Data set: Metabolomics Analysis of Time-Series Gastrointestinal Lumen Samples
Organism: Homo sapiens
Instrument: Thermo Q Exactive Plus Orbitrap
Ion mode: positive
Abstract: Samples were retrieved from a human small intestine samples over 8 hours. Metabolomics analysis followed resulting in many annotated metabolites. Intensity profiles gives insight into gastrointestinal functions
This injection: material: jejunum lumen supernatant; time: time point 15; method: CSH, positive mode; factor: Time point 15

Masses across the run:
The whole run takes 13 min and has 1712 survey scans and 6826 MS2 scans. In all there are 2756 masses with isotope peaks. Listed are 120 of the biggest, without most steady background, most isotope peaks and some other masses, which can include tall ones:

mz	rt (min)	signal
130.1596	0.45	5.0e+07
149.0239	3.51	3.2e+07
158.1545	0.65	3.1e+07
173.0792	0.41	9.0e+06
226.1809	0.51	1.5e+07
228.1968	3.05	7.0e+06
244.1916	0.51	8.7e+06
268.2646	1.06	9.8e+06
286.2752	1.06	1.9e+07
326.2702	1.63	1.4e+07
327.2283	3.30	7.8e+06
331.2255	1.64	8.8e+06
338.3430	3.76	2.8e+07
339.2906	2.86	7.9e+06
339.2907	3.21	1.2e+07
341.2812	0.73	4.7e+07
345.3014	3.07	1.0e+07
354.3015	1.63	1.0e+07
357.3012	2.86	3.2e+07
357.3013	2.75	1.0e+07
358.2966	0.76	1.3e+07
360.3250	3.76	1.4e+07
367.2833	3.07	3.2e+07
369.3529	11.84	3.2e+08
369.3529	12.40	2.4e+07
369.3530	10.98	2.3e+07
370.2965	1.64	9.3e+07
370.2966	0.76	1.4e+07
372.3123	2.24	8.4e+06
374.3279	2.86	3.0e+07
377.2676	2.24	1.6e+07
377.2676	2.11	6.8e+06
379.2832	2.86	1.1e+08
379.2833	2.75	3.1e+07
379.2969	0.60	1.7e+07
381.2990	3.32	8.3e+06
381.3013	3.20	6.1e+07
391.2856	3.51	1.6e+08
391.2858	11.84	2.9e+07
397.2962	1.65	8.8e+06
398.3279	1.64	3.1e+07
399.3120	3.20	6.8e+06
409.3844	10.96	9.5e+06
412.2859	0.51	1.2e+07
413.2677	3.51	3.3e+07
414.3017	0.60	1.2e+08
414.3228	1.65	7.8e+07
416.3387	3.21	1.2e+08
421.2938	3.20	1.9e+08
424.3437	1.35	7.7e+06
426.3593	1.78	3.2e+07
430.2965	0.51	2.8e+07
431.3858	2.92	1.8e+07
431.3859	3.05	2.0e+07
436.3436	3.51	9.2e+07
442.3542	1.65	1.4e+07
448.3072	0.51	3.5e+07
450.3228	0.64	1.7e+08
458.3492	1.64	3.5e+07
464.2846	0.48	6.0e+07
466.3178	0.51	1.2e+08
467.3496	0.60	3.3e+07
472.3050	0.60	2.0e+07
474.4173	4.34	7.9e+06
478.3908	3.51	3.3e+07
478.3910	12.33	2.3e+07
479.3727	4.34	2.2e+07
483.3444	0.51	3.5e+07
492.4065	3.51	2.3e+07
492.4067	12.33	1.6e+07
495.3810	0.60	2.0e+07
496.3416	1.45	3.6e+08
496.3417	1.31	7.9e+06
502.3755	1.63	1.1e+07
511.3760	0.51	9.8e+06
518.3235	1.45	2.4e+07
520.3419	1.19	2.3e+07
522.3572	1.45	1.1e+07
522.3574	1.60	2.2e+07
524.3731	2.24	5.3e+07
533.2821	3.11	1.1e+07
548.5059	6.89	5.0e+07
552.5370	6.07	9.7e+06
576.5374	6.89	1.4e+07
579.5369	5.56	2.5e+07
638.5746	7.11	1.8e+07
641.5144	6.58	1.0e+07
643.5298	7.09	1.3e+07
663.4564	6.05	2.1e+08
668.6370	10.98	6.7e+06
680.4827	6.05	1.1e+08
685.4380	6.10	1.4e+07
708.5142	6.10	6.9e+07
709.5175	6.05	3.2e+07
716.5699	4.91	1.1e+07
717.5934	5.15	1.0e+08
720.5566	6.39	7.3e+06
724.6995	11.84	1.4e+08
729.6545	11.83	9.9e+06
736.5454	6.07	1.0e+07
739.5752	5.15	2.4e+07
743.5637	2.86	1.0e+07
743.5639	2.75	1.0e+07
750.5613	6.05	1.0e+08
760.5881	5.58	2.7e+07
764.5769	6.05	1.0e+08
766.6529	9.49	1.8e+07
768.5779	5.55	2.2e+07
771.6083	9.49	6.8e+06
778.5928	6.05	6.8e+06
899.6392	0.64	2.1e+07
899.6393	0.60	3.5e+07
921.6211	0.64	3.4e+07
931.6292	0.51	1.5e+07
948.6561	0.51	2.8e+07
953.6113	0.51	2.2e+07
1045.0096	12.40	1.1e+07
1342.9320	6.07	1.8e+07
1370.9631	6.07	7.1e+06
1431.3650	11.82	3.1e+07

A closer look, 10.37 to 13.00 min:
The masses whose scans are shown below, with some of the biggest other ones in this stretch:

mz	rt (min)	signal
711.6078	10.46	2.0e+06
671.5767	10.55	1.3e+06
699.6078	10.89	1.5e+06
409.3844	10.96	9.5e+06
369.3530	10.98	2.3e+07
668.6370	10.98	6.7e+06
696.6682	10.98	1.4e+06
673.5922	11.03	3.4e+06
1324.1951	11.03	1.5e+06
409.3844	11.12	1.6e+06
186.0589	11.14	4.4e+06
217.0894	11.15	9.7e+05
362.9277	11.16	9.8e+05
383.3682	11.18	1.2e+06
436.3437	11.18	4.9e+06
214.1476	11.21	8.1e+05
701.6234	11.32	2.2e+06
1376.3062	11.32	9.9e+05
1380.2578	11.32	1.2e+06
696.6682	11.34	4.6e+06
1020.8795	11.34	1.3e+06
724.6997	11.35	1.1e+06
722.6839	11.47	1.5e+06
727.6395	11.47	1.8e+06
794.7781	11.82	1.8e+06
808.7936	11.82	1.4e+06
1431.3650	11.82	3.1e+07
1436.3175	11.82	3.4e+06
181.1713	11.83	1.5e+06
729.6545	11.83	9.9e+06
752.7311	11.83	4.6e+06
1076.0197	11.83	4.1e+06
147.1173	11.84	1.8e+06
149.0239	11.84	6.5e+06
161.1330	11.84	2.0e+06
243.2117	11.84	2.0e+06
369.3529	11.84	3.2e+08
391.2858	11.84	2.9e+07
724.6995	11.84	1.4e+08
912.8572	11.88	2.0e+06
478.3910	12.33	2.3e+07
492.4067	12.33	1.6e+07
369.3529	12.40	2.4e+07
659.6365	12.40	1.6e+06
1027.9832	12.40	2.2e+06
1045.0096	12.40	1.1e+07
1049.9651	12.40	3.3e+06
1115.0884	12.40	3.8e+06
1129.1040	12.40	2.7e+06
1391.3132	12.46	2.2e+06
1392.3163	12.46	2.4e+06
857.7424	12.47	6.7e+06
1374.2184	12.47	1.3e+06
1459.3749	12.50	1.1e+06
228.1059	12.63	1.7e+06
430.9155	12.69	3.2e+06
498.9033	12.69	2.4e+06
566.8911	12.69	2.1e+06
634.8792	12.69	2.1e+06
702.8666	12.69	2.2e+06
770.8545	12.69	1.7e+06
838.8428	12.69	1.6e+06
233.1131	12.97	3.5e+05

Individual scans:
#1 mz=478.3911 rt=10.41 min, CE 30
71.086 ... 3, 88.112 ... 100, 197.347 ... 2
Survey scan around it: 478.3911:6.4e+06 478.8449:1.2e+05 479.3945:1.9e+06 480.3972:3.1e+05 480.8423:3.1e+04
Ion formula probably C29H52NO4+.
Peak formulas, by exact mass:
  88.112 C5H14N+

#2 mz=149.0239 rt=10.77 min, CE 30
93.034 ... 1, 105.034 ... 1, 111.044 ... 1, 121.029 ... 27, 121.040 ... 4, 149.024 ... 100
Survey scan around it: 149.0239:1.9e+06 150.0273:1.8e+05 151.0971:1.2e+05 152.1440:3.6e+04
Ion formula C8H5O3+; adduct and structure open. Possibly formed in the source.
Peak formulas, by exact mass:
  149.024 C8H5O3+ (precursor)
  121.029 C7H5O2+ loss of CO
  93.034 C6H5O+ loss of C2O2

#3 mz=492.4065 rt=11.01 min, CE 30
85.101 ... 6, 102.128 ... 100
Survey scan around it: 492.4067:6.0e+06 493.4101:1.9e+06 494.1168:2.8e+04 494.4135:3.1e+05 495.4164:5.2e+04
[M+H]+ of C30H53NO4; best candidate, uncertain: CCCCCCNC(=O)CCC(C)C1CCC2C3C(O)CC4CC(O)CCC4(C)C3CC(O)C12C.
Ranked candidates for C30H53NO4 [M+H]+:
  CCCCCCNC(=O)CCC(C)C1CCC2C3C(O)CC4CC(O)CCC4(C)C3CC(O)C12C 0.51
  CCCCCCNC(=O)CCC(C)C1CCC2C3C(O)C(O)C4CC(O)CCC4(C)C3CCC12C (in silico) 0.04
  something else 0.45
Peak formulas, by exact mass:
  102.128 C6H16N+
  85.101 C6H13+

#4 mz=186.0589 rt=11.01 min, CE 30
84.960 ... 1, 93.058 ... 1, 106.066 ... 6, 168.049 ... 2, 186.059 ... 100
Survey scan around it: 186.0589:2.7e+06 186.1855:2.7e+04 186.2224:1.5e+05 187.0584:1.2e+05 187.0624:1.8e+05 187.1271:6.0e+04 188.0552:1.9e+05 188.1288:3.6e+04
Ion formula probably C8H12NO2S+. The call may need more than this one scan.
Peak formulas, by exact mass:
  186.059 C8H12NO2S+ (precursor)
  168.049 C8H10NOS+ loss of H2O
  106.066 C7H8N+ loss of CH4O2S
  93.058 C6H7N+•

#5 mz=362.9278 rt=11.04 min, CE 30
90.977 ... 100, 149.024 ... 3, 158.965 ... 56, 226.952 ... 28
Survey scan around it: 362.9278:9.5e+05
Reads as salt cluster ion.

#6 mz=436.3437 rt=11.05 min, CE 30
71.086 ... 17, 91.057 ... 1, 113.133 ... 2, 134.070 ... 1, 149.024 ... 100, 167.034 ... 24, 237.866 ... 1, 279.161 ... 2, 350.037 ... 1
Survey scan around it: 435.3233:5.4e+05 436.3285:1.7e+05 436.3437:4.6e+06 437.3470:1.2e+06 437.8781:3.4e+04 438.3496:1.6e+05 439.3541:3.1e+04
Ion C26H46NO4+, likely [M+NH4]+ of C26H42O4; structure open. Class: Benzene and substituted derivatives.
Ranked candidates for C26H42O4 [M+NH4]+:
  Dinonyl phthalate, CCCCCCCCCOC(=O)c1ccccc1C(=O)OCCCCCCCCC 0.11
  Octyl decyl phthalate, CCCCCCCCCCOC(=O)c1ccccc1C(=O)OCCCCCCCC 0.05
  1-O-heptyl 2-O-undecyl benzene-1,2-dicarboxylate, CCCCCCCCCCCOC(=O)c1ccccc1C(=O)OCCCCCCC 0.04
  bis(2-ethylheptyl) benzene-1,2-dicarboxylate, CCCCCC(CC)COC(=O)c1ccccc1C(=O)OCC(CC)CCCCC 0.03
  something else 0.77
Peak formulas, by exact mass:
  167.034 C8H7O4+
  149.024 C8H5O3+
  71.086 C5H11+

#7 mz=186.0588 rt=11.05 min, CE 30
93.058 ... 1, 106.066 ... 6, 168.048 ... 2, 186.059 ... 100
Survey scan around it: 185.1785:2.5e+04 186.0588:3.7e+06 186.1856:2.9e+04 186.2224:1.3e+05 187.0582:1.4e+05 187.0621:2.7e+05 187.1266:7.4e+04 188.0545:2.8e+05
Ion formula probably C8H12NO2S+. The call may need more than this one scan.
Peak formulas, by exact mass:
  186.059 C8H12NO2S+ (precursor)
  168.048 C8H10NOS+ loss of H2O
  106.066 C7H8N+ loss of CH4O2S
  93.058 C6H7N+•

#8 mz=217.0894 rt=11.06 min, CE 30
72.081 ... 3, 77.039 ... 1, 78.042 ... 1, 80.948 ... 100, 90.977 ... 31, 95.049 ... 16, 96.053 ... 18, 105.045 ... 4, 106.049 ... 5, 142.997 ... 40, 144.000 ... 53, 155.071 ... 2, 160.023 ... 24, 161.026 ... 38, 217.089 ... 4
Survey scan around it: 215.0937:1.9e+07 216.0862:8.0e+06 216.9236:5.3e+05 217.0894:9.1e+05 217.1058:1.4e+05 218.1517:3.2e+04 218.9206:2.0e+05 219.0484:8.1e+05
Losses from the precursor: C4H8 to 161.026. Fragments with one fitting formula: 95.049 C6H7O+.

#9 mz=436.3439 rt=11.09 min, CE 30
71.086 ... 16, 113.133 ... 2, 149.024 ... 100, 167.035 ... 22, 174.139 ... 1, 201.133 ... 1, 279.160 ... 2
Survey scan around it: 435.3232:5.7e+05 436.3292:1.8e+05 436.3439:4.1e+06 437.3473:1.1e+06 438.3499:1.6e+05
Ion C26H46NO4+, likely [M+NH4]+ of C26H42O4; structure open.
Ranked candidates for C26H42O4 [M+NH4]+:
  Dinonyl phthalate, CCCCCCCCCOC(=O)c1ccccc1C(=O)OCCCCCCCCC 0.11
  Octyl decyl phthalate, CCCCCCCCCCOC(=O)c1ccccc1C(=O)OCCCCCCCC 0.05
  1-O-heptyl 2-O-undecyl benzene-1,2-dicarboxylate, CCCCCCCCCCCOC(=O)c1ccccc1C(=O)OCCCCCCC 0.04
  bis(2-ethylheptyl) benzene-1,2-dicarboxylate, CCCCCC(CC)COC(=O)c1ccccc1C(=O)OCC(CC)CCCCC 0.03
  something else 0.77
Peak formulas, by exact mass:
  167.035 C8H7O4+
  149.024 C8H5O3+
  71.086 C5H11+

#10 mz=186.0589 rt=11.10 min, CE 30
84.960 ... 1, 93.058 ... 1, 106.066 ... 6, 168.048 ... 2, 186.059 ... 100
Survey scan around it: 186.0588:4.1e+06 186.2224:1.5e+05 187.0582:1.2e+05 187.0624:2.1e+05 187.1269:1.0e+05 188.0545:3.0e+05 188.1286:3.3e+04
Ion formula probably C8H12NO2S+. The call may need more than this one scan.
Peak formulas, by exact mass:
  186.059 C8H12NO2S+ (precursor)
  168.048 C8H10NOS+ loss of H2O
  106.066 C7H8N+ loss of CH4O2S
  93.058 C6H7N+•

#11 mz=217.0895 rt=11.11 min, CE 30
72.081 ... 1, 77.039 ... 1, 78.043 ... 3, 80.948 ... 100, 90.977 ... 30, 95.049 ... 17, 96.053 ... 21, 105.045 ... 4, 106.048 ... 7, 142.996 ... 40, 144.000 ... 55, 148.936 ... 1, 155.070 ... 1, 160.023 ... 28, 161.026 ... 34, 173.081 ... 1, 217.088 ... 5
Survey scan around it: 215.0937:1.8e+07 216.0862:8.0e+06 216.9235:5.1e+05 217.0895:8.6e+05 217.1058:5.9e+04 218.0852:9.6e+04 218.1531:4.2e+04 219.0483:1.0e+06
Losses from the precursor: C4H8 to 161.026. Fragments with one fitting formula: 95.049 C6H7O+.

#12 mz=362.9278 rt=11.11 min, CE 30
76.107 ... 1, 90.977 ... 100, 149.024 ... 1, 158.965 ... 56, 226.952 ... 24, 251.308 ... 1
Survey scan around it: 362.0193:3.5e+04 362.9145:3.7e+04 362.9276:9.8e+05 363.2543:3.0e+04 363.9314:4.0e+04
Reads as salt cluster ion.

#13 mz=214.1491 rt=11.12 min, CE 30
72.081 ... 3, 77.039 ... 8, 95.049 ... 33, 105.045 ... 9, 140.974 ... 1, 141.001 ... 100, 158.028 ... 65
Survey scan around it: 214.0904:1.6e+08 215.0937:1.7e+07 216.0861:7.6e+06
Not annotated. The spectrum may be mixed.

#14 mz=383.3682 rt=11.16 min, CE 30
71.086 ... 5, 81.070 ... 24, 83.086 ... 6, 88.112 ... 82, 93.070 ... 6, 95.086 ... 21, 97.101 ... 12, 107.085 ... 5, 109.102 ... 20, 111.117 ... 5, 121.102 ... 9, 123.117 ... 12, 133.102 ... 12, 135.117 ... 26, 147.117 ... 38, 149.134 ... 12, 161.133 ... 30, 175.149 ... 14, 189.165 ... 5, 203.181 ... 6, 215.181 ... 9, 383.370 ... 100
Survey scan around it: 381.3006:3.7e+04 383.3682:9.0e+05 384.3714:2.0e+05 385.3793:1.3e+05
Ion formula C28H47+; adduct and structure open.
Peak formulas, by exact mass:
  383.370 C28H47+ (precursor)
  215.181 C16H23+ loss of C12H24
  203.181 C15H23+ loss of C13H24
  189.165 C14H21+ loss of C14H26
  175.149 C13H19+
  161.133 C12H17+
  149.134 C11H17+
  147.117 C11H15+
  135.117 C10H15+
  133.102 C10H13+
  123.117 C9H15+
  121.102 C9H13+
  111.117 C8H15+
  109.102 C8H13+
  107.085 C8H11+
  97.101 C7H13+
  95.086 C7H11+
  93.070 C7H9+
  83.086 C6H11+
  81.070 C6H9+
  71.086 C5H11+

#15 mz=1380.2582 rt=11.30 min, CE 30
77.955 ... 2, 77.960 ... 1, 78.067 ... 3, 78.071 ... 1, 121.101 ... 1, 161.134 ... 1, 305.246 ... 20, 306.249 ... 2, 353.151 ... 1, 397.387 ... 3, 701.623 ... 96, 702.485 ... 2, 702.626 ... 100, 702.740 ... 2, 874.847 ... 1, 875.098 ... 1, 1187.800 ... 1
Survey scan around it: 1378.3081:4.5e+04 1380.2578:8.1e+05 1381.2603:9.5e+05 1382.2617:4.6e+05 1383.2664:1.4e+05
Ion formula C94H164NaO4+; adduct and structure open. Another ion of the same compound would help confirm this. Some main peaks are unassigned, so the spectrum may be mixed.

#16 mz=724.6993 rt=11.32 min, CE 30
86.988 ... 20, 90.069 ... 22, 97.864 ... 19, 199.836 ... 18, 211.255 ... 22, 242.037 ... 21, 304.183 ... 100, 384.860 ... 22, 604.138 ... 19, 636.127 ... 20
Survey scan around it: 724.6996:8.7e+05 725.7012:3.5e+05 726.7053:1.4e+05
Ranked ion formulas (unconfirmed): C49H90NO2+, score 0.29.

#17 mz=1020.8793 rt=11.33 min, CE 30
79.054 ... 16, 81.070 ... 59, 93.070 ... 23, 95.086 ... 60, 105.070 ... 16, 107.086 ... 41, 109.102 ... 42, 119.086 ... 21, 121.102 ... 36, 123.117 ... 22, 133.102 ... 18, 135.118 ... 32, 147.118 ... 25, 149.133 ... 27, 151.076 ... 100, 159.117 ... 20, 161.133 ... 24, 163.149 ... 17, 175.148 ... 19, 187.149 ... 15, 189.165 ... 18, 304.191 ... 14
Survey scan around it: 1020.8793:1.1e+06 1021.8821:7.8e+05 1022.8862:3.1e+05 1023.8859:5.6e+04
Fragments with one fitting formula: 163.149 C12H19+, 161.133 C12H17+, 159.117 C12H15+, 151.076 C9H11O2+, 149.133 C11H17+, 147.118 C11H15+, 135.118 C10H15+, 133.102 C10H13+, 123.117 C9H15+, 121.102 C9H13+, 119.086 C9H11+, 109.102 C8H13+, 107.086 C8H11+, 105.070 C8H9+, 95.086 C7H11+, 93.070 C7H9+, 81.070 C6H9+, 79.054 C6H7+.

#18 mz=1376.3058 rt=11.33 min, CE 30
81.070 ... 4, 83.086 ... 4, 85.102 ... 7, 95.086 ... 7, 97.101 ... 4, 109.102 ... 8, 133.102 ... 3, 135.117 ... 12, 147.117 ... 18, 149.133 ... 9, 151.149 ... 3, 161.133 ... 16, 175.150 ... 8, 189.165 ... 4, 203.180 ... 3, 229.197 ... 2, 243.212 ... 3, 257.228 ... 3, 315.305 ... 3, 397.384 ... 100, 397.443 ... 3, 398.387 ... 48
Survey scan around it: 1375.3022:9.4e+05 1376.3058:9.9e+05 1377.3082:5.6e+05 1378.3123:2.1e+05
Fragments with one fitting formula: 161.133 C12H17+, 149.133 C11H17+, 147.117 C11H15+, 135.117 C10H15+, 109.102 C8H13+, 95.086 C7H11+, 85.102 C6H13+.

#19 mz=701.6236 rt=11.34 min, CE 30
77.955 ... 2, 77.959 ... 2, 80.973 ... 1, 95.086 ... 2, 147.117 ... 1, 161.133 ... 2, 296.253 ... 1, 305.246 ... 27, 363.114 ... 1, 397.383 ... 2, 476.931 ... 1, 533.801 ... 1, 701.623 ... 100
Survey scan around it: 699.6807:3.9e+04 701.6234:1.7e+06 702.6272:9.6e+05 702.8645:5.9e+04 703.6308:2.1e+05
Likely SE 29:1/18:1, CCCCCCCCC=CCCCCCCCC(=O)OC1CCC2(C)C(=CCC3C2CCC2(C)C(C(C)CCC(CC)C(C)C)CCC32)C1 or a close isomer (C47H82O2, [M+Na]+). Class: Steroids and steroid derivatives. Another ion of the same compound would help confirm this.
Peak formulas, by exact mass:
  701.623 C47H82NaO2+ (precursor)
  305.246 C18H34NaO2+
  161.133 C12H17+
  147.117 C11H15+
  95.086 C7H11+

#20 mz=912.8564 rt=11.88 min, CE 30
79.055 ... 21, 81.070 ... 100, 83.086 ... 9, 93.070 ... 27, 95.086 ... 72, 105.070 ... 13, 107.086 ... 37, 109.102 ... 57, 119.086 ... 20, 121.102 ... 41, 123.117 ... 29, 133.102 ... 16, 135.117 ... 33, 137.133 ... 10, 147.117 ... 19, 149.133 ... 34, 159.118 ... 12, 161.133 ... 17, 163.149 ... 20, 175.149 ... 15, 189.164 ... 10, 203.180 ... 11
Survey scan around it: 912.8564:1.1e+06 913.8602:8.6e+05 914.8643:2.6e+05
Ion formula probably C63H110NO2+.
Ranked candidates for C63H106O2 [M+NH4]+:
  CCCCCCCCC=CCCCCCCCC(=O)OCC=C(C)CCC=C(C)CCC=C(C)CCC=C(C)CCC=C(C)CCC=C(C)CCC=C(C)CCC=C(C)CCC=C(C)C 0.37
  something else 0.63
Peak formulas, by exact mass:
  203.180 C15H23+
  189.164 C14H21+
  175.149 C13H19+
  163.149 C12H19+
  161.133 C12H17+
  159.118 C12H15+
  149.133 C11H17+
  147.117 C11H15+
  137.133 C10H17+
  135.117 C10H15+
  133.102 C10H13+
  123.117 C9H15+
  121.102 C9H13+
  119.086 C9H11+
  109.102 C8H13+
  107.086 C8H11+
  105.070 C8H9+
  95.086 C7H11+
  93.070 C7H9+
  83.086 C6H11+
  81.070 C6H9+
  79.055 C6H7+

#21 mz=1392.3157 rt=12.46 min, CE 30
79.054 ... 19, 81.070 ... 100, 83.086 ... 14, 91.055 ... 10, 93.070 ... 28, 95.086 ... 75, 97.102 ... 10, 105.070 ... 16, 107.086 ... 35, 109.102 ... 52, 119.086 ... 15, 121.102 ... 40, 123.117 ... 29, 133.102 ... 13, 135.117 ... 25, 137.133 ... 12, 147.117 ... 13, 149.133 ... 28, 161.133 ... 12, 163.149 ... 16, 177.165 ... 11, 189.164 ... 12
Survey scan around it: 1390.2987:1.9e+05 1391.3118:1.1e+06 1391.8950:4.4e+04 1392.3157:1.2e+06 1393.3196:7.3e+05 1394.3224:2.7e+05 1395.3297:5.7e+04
Fragments with one fitting formula: 163.149 C12H19+, 161.133 C12H17+, 149.133 C11H17+, 147.117 C11H15+, 137.133 C10H17+, 135.117 C10H15+, 133.102 C10H13+, 123.117 C9H15+, 121.102 C9H13+, 119.086 C9H11+, 109.102 C8H13+, 107.086 C8H11+, 105.070 C8H9+, 97.102 C7H13+, 95.086 C7H11+, 93.070 C7H9+, 91.055 C7H7+, 83.086 C6H11+, 81.070 C6H9+, 79.054 C6H7+.

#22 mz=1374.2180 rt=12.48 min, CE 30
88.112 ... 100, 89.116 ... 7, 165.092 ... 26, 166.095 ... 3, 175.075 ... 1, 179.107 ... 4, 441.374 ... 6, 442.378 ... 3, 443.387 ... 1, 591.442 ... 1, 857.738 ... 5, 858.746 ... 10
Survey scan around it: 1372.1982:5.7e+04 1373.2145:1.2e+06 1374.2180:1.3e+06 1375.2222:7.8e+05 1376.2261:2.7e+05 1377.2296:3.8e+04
Fragments with one fitting formula: 165.092 C10H13O2+, 88.112 C5H14N+.

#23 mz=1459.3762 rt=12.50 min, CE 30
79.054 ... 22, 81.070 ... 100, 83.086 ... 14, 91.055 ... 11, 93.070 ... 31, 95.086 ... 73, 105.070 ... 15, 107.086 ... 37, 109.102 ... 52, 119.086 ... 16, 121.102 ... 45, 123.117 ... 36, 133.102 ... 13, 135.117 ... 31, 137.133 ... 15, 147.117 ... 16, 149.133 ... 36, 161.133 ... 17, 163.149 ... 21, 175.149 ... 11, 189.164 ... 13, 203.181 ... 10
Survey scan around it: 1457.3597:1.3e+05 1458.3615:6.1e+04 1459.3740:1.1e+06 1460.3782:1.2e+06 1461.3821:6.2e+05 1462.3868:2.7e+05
Fragments with one fitting formula: 163.149 C12H19+, 161.133 C12H17+, 149.133 C11H17+, 147.117 C11H15+, 137.133 C10H17+, 135.117 C10H15+, 133.102 C10H13+, 123.117 C9H15+, 121.102 C9H13+, 119.086 C9H11+, 109.102 C8H13+, 107.086 C8H11+, 105.070 C8H9+, 95.086 C7H11+, 93.070 C7H9+, 91.055 C7H7+, 83.086 C6H11+, 81.070 C6H9+, 79.054 C6H7+.

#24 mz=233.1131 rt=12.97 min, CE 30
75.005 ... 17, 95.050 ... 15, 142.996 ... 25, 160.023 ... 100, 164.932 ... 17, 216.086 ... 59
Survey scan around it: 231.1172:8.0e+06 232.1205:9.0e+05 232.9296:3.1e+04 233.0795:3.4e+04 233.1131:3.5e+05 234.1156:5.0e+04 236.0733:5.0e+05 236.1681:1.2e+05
Losses from the precursor: NH3 to 216.086. Fragments with one fitting formula: 95.050 C6H7O+.

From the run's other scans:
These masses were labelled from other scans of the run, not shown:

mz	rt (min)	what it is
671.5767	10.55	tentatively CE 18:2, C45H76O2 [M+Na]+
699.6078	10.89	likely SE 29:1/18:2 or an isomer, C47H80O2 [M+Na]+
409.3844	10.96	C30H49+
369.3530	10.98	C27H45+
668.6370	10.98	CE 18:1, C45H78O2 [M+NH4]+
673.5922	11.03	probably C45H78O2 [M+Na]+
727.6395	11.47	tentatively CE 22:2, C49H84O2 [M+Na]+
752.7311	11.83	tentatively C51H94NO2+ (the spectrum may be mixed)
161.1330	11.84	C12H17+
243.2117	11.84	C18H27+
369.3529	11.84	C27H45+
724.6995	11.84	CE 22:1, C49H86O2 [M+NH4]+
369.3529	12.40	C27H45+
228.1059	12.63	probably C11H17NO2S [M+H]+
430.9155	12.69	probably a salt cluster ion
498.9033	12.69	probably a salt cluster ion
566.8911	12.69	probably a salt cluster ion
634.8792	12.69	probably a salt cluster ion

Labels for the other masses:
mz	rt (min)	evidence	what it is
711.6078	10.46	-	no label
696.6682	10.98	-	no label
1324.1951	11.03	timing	probably [2M+Na]+ of the molecule that gives 673.5922 (C45H78O2)
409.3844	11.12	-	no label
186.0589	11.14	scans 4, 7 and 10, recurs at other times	tentatively C8H12NO2S+ (perhaps background, or a peak's tail)
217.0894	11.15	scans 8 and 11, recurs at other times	no label (perhaps background, or a peak's tail)
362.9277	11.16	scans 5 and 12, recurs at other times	probably a salt cluster ion (perhaps background, or a peak's tail)
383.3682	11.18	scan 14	C28H47+
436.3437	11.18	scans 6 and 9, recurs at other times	probably C26H42O4 [M+NH4]+ (perhaps background, or a peak's tail)
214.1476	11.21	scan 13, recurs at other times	no label (perhaps background, or a peak's tail)
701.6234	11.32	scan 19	likely SE 29:1/18:1 or an isomer, C47H82O2 [M+Na]+
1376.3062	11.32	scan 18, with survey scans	probably an isotope peak of 1375.3024
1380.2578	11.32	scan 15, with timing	probably [2M+Na]+ of the molecule that gives 701.6234 (likely SE 29:1/18:1 or an isomer)
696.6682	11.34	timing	probably [M+NH4]+ of the molecule that gives 701.6234 (likely SE 29:1/18:1 or an isomer)
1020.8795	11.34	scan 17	no label
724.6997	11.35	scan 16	no label
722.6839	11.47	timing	probably [M+NH4]+ of the molecule that gives 727.6395 (tentatively CE 22:2)
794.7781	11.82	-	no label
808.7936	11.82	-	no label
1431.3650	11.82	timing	probably [2M+NH4]+ of the molecule that gives 724.6995 (CE 22:1)
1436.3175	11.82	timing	probably [2M+Na]+ of the molecule that gives 724.6995 (CE 22:1)
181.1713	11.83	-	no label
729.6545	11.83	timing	probably [M+Na]+ of the molecule that gives 724.6995 (CE 22:1)
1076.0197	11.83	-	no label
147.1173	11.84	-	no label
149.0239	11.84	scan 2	C8H5O3+
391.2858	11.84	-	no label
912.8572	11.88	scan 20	tentatively C63H110NO2+
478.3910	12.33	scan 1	tentatively C29H52NO4+
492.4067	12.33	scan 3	tentatively CCCCCCNC(=O)CCC(C)C1CCC2C3C(O)CC4CC(O)CCC4(C)C3CC(O)C12C, C30H53NO4 [M+H]+
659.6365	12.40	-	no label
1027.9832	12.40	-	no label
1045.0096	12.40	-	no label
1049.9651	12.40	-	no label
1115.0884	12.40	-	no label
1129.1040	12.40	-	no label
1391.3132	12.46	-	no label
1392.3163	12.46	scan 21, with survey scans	probably an isotope peak of 1391.3132
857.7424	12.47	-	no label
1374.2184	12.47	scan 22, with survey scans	probably an isotope peak of 1373.2142
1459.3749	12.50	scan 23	no label
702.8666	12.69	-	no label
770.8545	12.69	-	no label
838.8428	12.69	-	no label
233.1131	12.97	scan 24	no label

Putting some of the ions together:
- At 11.03 min, 2 masses probably come from one molecule, C45H78O2: 673.5922 [M+Na]+ and 1324.1951 [2M+Na]+.
- At 11.32 min, 3 masses probably come from one molecule, likely SE 29:1/18:1 or an isomer (C47H82O2): 701.6234 [M+Na]+, 696.6682 [M+NH4]+ and 1380.2578 [2M+Na]+.
- At 11.47 min, 2 masses probably come from one molecule, tentatively CE 22:2 (C49H84O2): 727.6395 [M+Na]+ and 722.6839 [M+NH4]+.
- At 11.84 min, 4 masses probably come from one molecule, CE 22:1 (C49H86O2): 724.6995 [M+NH4]+, 729.6545 [M+Na]+, 1436.3175 [2M+Na]+ and 1431.3650 [2M+NH4]+.